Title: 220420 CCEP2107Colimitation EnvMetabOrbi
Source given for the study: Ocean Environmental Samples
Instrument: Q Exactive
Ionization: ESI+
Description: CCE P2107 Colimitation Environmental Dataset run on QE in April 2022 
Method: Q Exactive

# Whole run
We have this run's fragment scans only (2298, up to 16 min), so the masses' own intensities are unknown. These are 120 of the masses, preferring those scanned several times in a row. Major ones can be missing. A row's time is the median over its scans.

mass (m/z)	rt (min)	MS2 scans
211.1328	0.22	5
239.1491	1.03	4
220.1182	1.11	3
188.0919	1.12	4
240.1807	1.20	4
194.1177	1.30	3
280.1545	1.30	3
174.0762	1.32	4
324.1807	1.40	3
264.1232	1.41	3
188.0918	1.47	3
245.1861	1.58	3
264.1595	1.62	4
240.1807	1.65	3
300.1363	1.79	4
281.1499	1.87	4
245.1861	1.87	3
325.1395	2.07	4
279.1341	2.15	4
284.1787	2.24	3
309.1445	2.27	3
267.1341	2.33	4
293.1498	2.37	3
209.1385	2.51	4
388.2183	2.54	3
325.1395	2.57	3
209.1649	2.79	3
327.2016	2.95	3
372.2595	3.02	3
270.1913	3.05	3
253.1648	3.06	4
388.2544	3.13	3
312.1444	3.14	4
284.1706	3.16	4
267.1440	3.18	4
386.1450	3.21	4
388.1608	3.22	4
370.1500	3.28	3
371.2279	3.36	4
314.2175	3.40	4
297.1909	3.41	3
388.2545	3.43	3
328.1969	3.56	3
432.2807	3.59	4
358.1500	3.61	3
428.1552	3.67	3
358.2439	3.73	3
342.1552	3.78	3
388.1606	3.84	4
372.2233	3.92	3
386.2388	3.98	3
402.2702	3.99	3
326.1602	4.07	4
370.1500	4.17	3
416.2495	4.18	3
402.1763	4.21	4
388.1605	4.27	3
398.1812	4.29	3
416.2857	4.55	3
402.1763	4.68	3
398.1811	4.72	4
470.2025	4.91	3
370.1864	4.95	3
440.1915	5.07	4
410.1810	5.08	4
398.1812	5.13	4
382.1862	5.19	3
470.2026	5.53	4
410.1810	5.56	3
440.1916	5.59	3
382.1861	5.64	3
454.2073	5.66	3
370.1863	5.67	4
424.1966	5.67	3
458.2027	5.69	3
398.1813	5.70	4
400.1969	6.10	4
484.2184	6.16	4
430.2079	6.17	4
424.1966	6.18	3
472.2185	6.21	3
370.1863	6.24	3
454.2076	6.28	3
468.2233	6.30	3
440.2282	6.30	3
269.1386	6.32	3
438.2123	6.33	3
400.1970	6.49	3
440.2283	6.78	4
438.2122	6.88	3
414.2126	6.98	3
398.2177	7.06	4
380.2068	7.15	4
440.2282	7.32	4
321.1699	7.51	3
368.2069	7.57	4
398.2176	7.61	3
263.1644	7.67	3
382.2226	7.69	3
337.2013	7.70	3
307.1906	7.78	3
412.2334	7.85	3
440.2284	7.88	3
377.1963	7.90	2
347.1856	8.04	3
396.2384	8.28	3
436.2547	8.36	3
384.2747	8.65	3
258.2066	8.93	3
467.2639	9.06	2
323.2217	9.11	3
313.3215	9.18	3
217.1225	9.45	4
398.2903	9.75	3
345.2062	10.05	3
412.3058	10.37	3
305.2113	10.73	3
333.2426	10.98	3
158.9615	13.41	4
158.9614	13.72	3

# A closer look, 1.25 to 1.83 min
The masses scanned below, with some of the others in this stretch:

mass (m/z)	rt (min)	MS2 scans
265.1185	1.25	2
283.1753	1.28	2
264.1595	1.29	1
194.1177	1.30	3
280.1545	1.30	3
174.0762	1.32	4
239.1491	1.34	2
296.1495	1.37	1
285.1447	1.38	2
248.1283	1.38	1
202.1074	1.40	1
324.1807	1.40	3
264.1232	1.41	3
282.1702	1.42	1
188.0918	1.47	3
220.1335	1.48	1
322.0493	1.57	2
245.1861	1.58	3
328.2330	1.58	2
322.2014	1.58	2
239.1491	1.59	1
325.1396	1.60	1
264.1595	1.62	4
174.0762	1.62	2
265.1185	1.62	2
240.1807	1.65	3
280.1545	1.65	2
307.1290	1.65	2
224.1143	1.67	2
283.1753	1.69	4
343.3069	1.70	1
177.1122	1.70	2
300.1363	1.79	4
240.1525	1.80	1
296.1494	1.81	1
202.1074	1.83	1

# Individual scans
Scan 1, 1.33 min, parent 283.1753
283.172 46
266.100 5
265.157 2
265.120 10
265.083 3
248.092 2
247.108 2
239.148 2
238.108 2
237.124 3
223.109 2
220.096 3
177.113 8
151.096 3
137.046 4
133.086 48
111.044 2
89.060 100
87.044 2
[M+H]+ of C12H26O7, probably Hexaethylene glycol, OCCOCCOCCOCCOCCOCCO.
Peaks:
89.060 = C4H9O2+
133.086 = C6H13O3+
177.113 = C8H17O4+
Chance of each structure for C12H26O7 [M+H]+:
Hexaethylene glycol, OCCOCCOCCOCCOCCOCCO, p=0.82
something else, p=0.18

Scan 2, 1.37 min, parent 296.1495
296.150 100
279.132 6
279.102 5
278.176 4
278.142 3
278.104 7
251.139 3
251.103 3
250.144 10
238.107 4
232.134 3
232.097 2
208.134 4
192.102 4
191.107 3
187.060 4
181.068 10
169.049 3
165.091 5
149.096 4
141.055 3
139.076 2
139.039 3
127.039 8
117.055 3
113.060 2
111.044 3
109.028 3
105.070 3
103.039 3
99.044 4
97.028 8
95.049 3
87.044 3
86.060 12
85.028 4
Ion C15H22NO5+, likely [M+H]+ of C15H21NO5; structure open.
Peaks:
85.028 = C4H5O2+
86.060 = C4H8NO+
87.044 = C4H7O2+
95.049 = C6H7O+
97.028 = C5H5O2+
99.044 = C5H7O2+
103.039 = C4H7O3+
105.070 = C8H9+
109.028 = C6H5O2+
111.044 = C6H7O2+
113.060 = C6H9O2+
117.055 = C5H9O3+
127.039 = C6H7O3+
139.039 = C7H7O3+
139.076 = C8H11O2+
141.055 = C7H9O3+
149.096 = C10H13O+
165.091 = C10H13O2+
169.049 = C8H9O4+
187.060 = C8H11O5+
191.107 = C12H15O2+
192.102 = C11H14NO2+
208.134 = C12H18NO2+
232.097 = C13H14NO3+
232.134 = C14H18NO2+
238.107 = C12H16NO4+
250.144 = C14H20NO3+
296.150 = C15H22NO5+ precursor

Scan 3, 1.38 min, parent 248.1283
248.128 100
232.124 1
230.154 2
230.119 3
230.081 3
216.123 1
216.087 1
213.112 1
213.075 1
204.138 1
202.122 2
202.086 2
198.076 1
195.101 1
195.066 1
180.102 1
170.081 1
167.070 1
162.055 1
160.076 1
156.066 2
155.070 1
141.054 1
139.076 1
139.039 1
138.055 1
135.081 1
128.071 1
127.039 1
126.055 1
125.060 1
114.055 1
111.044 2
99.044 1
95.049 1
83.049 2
Ion formula C14H18NO3+; adduct and structure open.
Peaks:
83.049 = C5H7O+
95.049 = C6H7O+
99.044 = C5H7O2+
111.044 = C6H7O2+
114.055 = C5H8NO2+
125.060 = C7H9O2+
126.055 = C6H8NO2+
127.039 = C6H7O3+
128.071 = C6H10NO2+
135.081 = C9H11O+
138.055 = C7H8NO2+
139.039 = C7H7O3+
139.076 = C8H11O2+
141.054 = C7H9O3+
155.070 = C8H11O3+
156.066 = C7H10NO3+
160.076 = C10H10NO+
162.055 = C9H8NO2+
167.070 = C9H11O3+
170.081 = C8H12NO3+
180.102 = C10H14NO2+
195.101 = C11H15O3+
202.086 = C12H12NO2+
202.122 = C13H16NO+
204.138 = C13H18NO+
248.128 = C14H18NO3+ precursor

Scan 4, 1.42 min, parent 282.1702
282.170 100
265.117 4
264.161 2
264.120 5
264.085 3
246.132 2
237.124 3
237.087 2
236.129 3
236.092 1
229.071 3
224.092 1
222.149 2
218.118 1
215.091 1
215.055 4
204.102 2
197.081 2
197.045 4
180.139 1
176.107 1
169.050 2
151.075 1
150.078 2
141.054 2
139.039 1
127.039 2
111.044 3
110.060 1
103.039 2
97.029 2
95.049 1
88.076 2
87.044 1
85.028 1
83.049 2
Tentative composition C15H24NO4+.
Peaks:
83.049 = C5H7O+
85.028 = C4H5O2+
87.044 = C4H7O2+
88.076 = C4H10NO+
95.049 = C6H7O+
97.029 = C5H5O2+
103.039 = C4H7O3+
110.060 = C6H8NO+
111.044 = C6H7O2+
127.039 = C6H7O3+
139.039 = C7H7O3+
141.054 = C7H9O3+
151.075 = C9H11O2+
169.050 = C8H9O4+
176.107 = C11H14NO+
180.139 = C11H18NO+
197.081 = C10H13O4+
204.102 = C12H14NO2+
218.118 = C13H16NO2+
222.149 = C13H20NO2+
224.092 = C11H14NO4+
236.129 = C13H18NO3+
264.161 = C15H22NO3+
282.170 = C15H24NO4+ precursor

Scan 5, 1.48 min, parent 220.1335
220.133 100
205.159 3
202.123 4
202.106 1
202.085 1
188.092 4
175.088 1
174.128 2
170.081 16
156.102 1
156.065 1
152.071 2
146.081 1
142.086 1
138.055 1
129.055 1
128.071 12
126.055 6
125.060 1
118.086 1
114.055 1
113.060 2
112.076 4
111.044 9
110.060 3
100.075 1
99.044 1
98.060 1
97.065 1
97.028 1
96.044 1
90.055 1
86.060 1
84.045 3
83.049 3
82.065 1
Ion C13H18NO2+, likely [M+H]+ of C13H17NO2; structure open.
Peaks:
82.065 = C5H8N+
83.049 = C5H7O+
84.045 = C4H6NO+
86.060 = C4H8NO+
90.055 = C3H8NO2+
96.044 = C5H6NO+
97.028 = C5H5O2+
97.065 = C6H9O+
98.060 = C5H8NO+
99.044 = C5H7O2+
100.075 = C5H10NO+
110.060 = C6H8NO+
111.044 = C6H7O2+
112.076 = C6H10NO+
113.060 = C6H9O2+
114.055 = C5H8NO2+
118.086 = C5H12NO2+
125.060 = C7H9O2+
126.055 = C6H8NO2+
128.071 = C6H10NO2+
138.055 = C7H8NO2+
142.086 = C7H12NO2+
152.071 = C8H10NO2+
156.102 = C8H14NO2+
174.128 = C12H16N+
202.123 = C13H16NO+
220.133 = C13H18NO2+ precursor

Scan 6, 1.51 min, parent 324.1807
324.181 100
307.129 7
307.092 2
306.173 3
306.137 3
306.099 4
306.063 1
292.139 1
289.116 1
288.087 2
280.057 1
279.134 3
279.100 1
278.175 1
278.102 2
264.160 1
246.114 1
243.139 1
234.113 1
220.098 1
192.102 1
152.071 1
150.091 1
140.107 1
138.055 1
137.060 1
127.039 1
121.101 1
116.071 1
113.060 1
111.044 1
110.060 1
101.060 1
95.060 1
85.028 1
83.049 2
Tentative composition C17H26NO5+. This scan alone may not settle the call.

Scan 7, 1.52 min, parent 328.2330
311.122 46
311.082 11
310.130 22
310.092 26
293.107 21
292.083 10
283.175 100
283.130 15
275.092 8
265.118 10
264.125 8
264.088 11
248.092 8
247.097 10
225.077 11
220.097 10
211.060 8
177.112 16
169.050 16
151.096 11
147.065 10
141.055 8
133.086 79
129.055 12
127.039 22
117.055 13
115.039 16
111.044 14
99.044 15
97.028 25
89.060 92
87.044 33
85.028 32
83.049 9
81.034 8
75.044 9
[M+NH4]+ of C14H30O7; best candidate, uncertain: CCOCCOCCOCCOCCOCCOCCO. This scan alone may not settle the call.
Peaks:
75.044 = C3H7O2+
81.034 = C5H5O+
83.049 = C5H7O+
85.028 = C4H5O2+
87.044 = C4H7O2+
89.060 = C4H9O2+
97.028 = C5H5O2+
99.044 = C5H7O2+
111.044 = C6H7O2+
115.039 = C5H7O3+
117.055 = C5H9O3+
127.039 = C6H7O3+
129.055 = C6H9O3+
133.086 = C6H13O3+
141.055 = C7H9O3+
147.065 = C6H11O4+
151.096 = C6H15O4+
177.112 = C8H17O4+
283.175 = C12H27O7+
Chance of each structure for C14H30O7 [M+NH4]+:
CCOCCOCCOCCOCCOCCOCCO, p=0.57
something else, p=0.43

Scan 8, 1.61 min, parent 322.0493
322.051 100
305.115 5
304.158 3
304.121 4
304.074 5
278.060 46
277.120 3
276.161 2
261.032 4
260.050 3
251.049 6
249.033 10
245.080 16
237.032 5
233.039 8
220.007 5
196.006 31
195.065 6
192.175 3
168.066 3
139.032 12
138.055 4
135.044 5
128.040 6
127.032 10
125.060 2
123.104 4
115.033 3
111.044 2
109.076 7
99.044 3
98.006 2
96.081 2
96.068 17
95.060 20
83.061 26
Neutral losses: CO2 to 278.060. Ranked ion formulas (unconfirmed): C13H12N3O5S+ 0.85. If right, neutral C13H11N3O5S, [M+H]+. If C13H12N3O5S+: fragments: 278.060 C12H12N3O3S+, 261.032 C12H9N2O3S+, 260.050 C12H10N3O2S+, 251.049 C11H11N2O3S+, 249.033 C11H9N2O3S+, 237.032 C10H9N2O3S+, 233.039 C11H9N2O2S+, 220.007 C10H6NO3S+, 196.006 C8H6NO3S+, 195.065 C10H11O4+, 139.032 C6H7N2S+, 138.055 C7H8NO2+, 135.044 C8H7O2+, 127.032 C5H7N2S+, 125.060 C7H9O2+, 115.033 C4H7N2S+, 111.044 C6H7O2+, 99.044 C5H7O2+, 98.006 C4H4NS+, 95.060 C5H7N2+, 83.061 C4H7N2+.

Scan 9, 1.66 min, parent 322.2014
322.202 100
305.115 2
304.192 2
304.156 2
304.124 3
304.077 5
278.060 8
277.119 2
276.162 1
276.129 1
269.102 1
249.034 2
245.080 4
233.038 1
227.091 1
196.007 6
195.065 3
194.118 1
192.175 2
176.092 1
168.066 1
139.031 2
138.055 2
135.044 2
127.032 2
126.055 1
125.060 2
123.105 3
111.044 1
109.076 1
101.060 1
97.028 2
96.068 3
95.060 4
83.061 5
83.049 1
Tentative composition C18H28NO4+. This scan alone may not settle the call.

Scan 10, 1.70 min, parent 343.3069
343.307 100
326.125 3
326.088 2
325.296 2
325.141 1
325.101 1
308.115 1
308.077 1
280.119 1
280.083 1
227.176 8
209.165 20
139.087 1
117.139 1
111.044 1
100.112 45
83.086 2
Ranked ion formulas (unconfirmed): C18H39N4O2+ 0.87. If right, neutral C18H38N4O2, [M+H]+. If C18H39N4O2+: assigned ions: 227.176 C12H23N2O2+, 100.112 C6H14N+.

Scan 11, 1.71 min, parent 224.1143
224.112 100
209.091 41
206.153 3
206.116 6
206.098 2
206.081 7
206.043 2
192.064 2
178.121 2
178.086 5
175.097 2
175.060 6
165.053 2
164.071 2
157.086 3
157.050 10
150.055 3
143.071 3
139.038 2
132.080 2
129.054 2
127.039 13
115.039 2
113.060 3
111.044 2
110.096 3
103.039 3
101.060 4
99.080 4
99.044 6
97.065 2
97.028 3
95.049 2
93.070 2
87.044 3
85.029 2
Low-mass fragments fit 157.086 C8H13O3+, 150.055 C8H8NO2+, 103.039 C4H7O3+, 101.060 C5H9O2+, 99.080 C6H11O+, 87.044 C4H7O2+.

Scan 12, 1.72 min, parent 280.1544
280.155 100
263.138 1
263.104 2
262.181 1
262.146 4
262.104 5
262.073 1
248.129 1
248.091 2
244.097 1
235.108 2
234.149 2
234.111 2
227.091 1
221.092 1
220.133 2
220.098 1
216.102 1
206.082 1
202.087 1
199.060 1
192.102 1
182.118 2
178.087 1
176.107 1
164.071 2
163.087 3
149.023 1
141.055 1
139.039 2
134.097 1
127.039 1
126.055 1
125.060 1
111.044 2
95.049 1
Tentative composition C15H22NO4+.
Peaks:
95.049 = C6H7O+
111.044 = C6H7O2+
125.060 = C7H9O2+
126.055 = C6H8NO2+
127.039 = C6H7O3+
134.097 = C9H12N+
139.039 = C7H7O3+
141.055 = C7H9O3+
149.023 = C8H5O3+
164.071 = C9H10NO2+
176.107 = C11H14NO+
178.087 = C10H12NO2+
182.118 = C10H16NO2+
192.102 = C11H14NO2+
202.087 = C12H12NO2+
206.082 = C11H12NO3+
216.102 = C13H14NO2+
220.098 = C12H14NO3+
220.133 = C13H18NO2+
234.149 = C14H20NO2+
248.129 = C14H18NO3+
280.155 = C15H22NO4+ precursor

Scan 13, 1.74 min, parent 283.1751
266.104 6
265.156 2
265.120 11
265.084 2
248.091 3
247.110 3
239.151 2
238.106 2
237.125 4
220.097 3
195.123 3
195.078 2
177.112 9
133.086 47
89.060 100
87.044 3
[M+H]+ of C12H26O7, probably Hexaethylene glycol, OCCOCCOCCOCCOCCOCCO.
Peaks:
89.060 = C4H9O2+
133.086 = C6H13O3+
177.112 = C8H17O4+
Chance of each structure for C12H26O7 [M+H]+:
Hexaethylene glycol, OCCOCCOCCOCCOCCOCCO, p=0.83
something else, p=0.17

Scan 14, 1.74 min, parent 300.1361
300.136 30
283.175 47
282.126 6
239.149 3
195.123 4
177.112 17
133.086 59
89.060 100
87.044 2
Low-mass fragments fit 133.086 C6H13O3+, 89.060 C4H9O2+. Often a marker: 133.086 (polyethylene glycol unit), 89.060 (polyethylene glycol unit); isomers are possible.

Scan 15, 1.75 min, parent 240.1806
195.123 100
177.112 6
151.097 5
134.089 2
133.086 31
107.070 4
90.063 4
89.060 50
[M+NH4]+ of C10H22O5, probably 3,6,9,12-Tetraoxatetradecan-1-ol, CCOCCOCCOCCOCCO.
Peaks:
89.060 = C4H9O2+
107.070 = C4H11O3+
151.097 = C6H15O4+
177.112 = C8H17O4+
195.123 = C8H19O5+
Chance of each structure for C10H22O5 [M+NH4]+:
3,6,9,12-Tetraoxatetradecan-1-ol, CCOCCOCCOCCOCCO, p=0.73
something else, p=0.27

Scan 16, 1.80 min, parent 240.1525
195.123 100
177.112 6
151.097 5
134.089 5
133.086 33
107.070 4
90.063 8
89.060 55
[M+H]+ of C10H22O6, probably pentaethylene glycol, OCCOCCOCCOCCOCCO. The selected precursor is its M+1 isotope peak.

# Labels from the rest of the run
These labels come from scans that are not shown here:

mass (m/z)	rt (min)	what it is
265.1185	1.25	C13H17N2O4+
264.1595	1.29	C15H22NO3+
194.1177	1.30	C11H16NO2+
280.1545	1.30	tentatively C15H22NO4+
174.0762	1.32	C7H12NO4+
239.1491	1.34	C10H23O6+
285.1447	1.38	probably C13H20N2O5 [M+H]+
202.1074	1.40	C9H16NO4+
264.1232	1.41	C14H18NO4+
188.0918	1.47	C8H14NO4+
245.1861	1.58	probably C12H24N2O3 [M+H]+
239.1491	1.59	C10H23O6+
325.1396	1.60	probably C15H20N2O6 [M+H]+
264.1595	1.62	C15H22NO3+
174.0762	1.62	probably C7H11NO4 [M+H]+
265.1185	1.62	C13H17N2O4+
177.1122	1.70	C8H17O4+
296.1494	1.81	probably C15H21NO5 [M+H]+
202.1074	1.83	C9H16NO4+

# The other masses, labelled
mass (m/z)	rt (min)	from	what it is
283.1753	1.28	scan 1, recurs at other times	likely Hexaethylene glycol, C12H26O7 [M+H]+, usually a lab contaminant (perhaps background, or a peak's tail)
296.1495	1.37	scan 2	probably C15H21NO5 [M+H]+
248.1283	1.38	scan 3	C14H18NO3+
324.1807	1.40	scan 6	tentatively C17H26NO5+
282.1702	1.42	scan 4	tentatively C15H24NO4+
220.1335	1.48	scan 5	probably C13H17NO2 [M+H]+
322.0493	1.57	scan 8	no label
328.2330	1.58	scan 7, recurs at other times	tentatively CCOCCOCCOCCOCCOCCOCCO, C14H30O7 [M+NH4]+, usually a lab contaminant (perhaps background, or a peak's tail)
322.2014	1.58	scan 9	tentatively C18H28NO4+
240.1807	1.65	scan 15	likely 3,6,9,12-Tetraoxatetradecan-1-ol, C10H22O5 [M+NH4]+, usually a lab contaminant
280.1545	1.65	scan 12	tentatively C15H22NO4+
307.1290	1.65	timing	probably [M+H-H2O]+ of the molecule that gives 325.1396 (C15H20N2O6)
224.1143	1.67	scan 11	no label
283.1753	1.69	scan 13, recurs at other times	likely Hexaethylene glycol, C12H26O7 [M+H]+, usually a lab contaminant (perhaps background, or a peak's tail)
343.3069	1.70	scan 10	no label
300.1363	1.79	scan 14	no label
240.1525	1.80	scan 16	perhaps an isotope peak of C10H23O6+

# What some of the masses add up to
- At 1.60 min, 2 masses probably come from one molecule, C15H20N2O6: 325.1396 [M+H]+ and 307.1290 [M+H-H2O]+.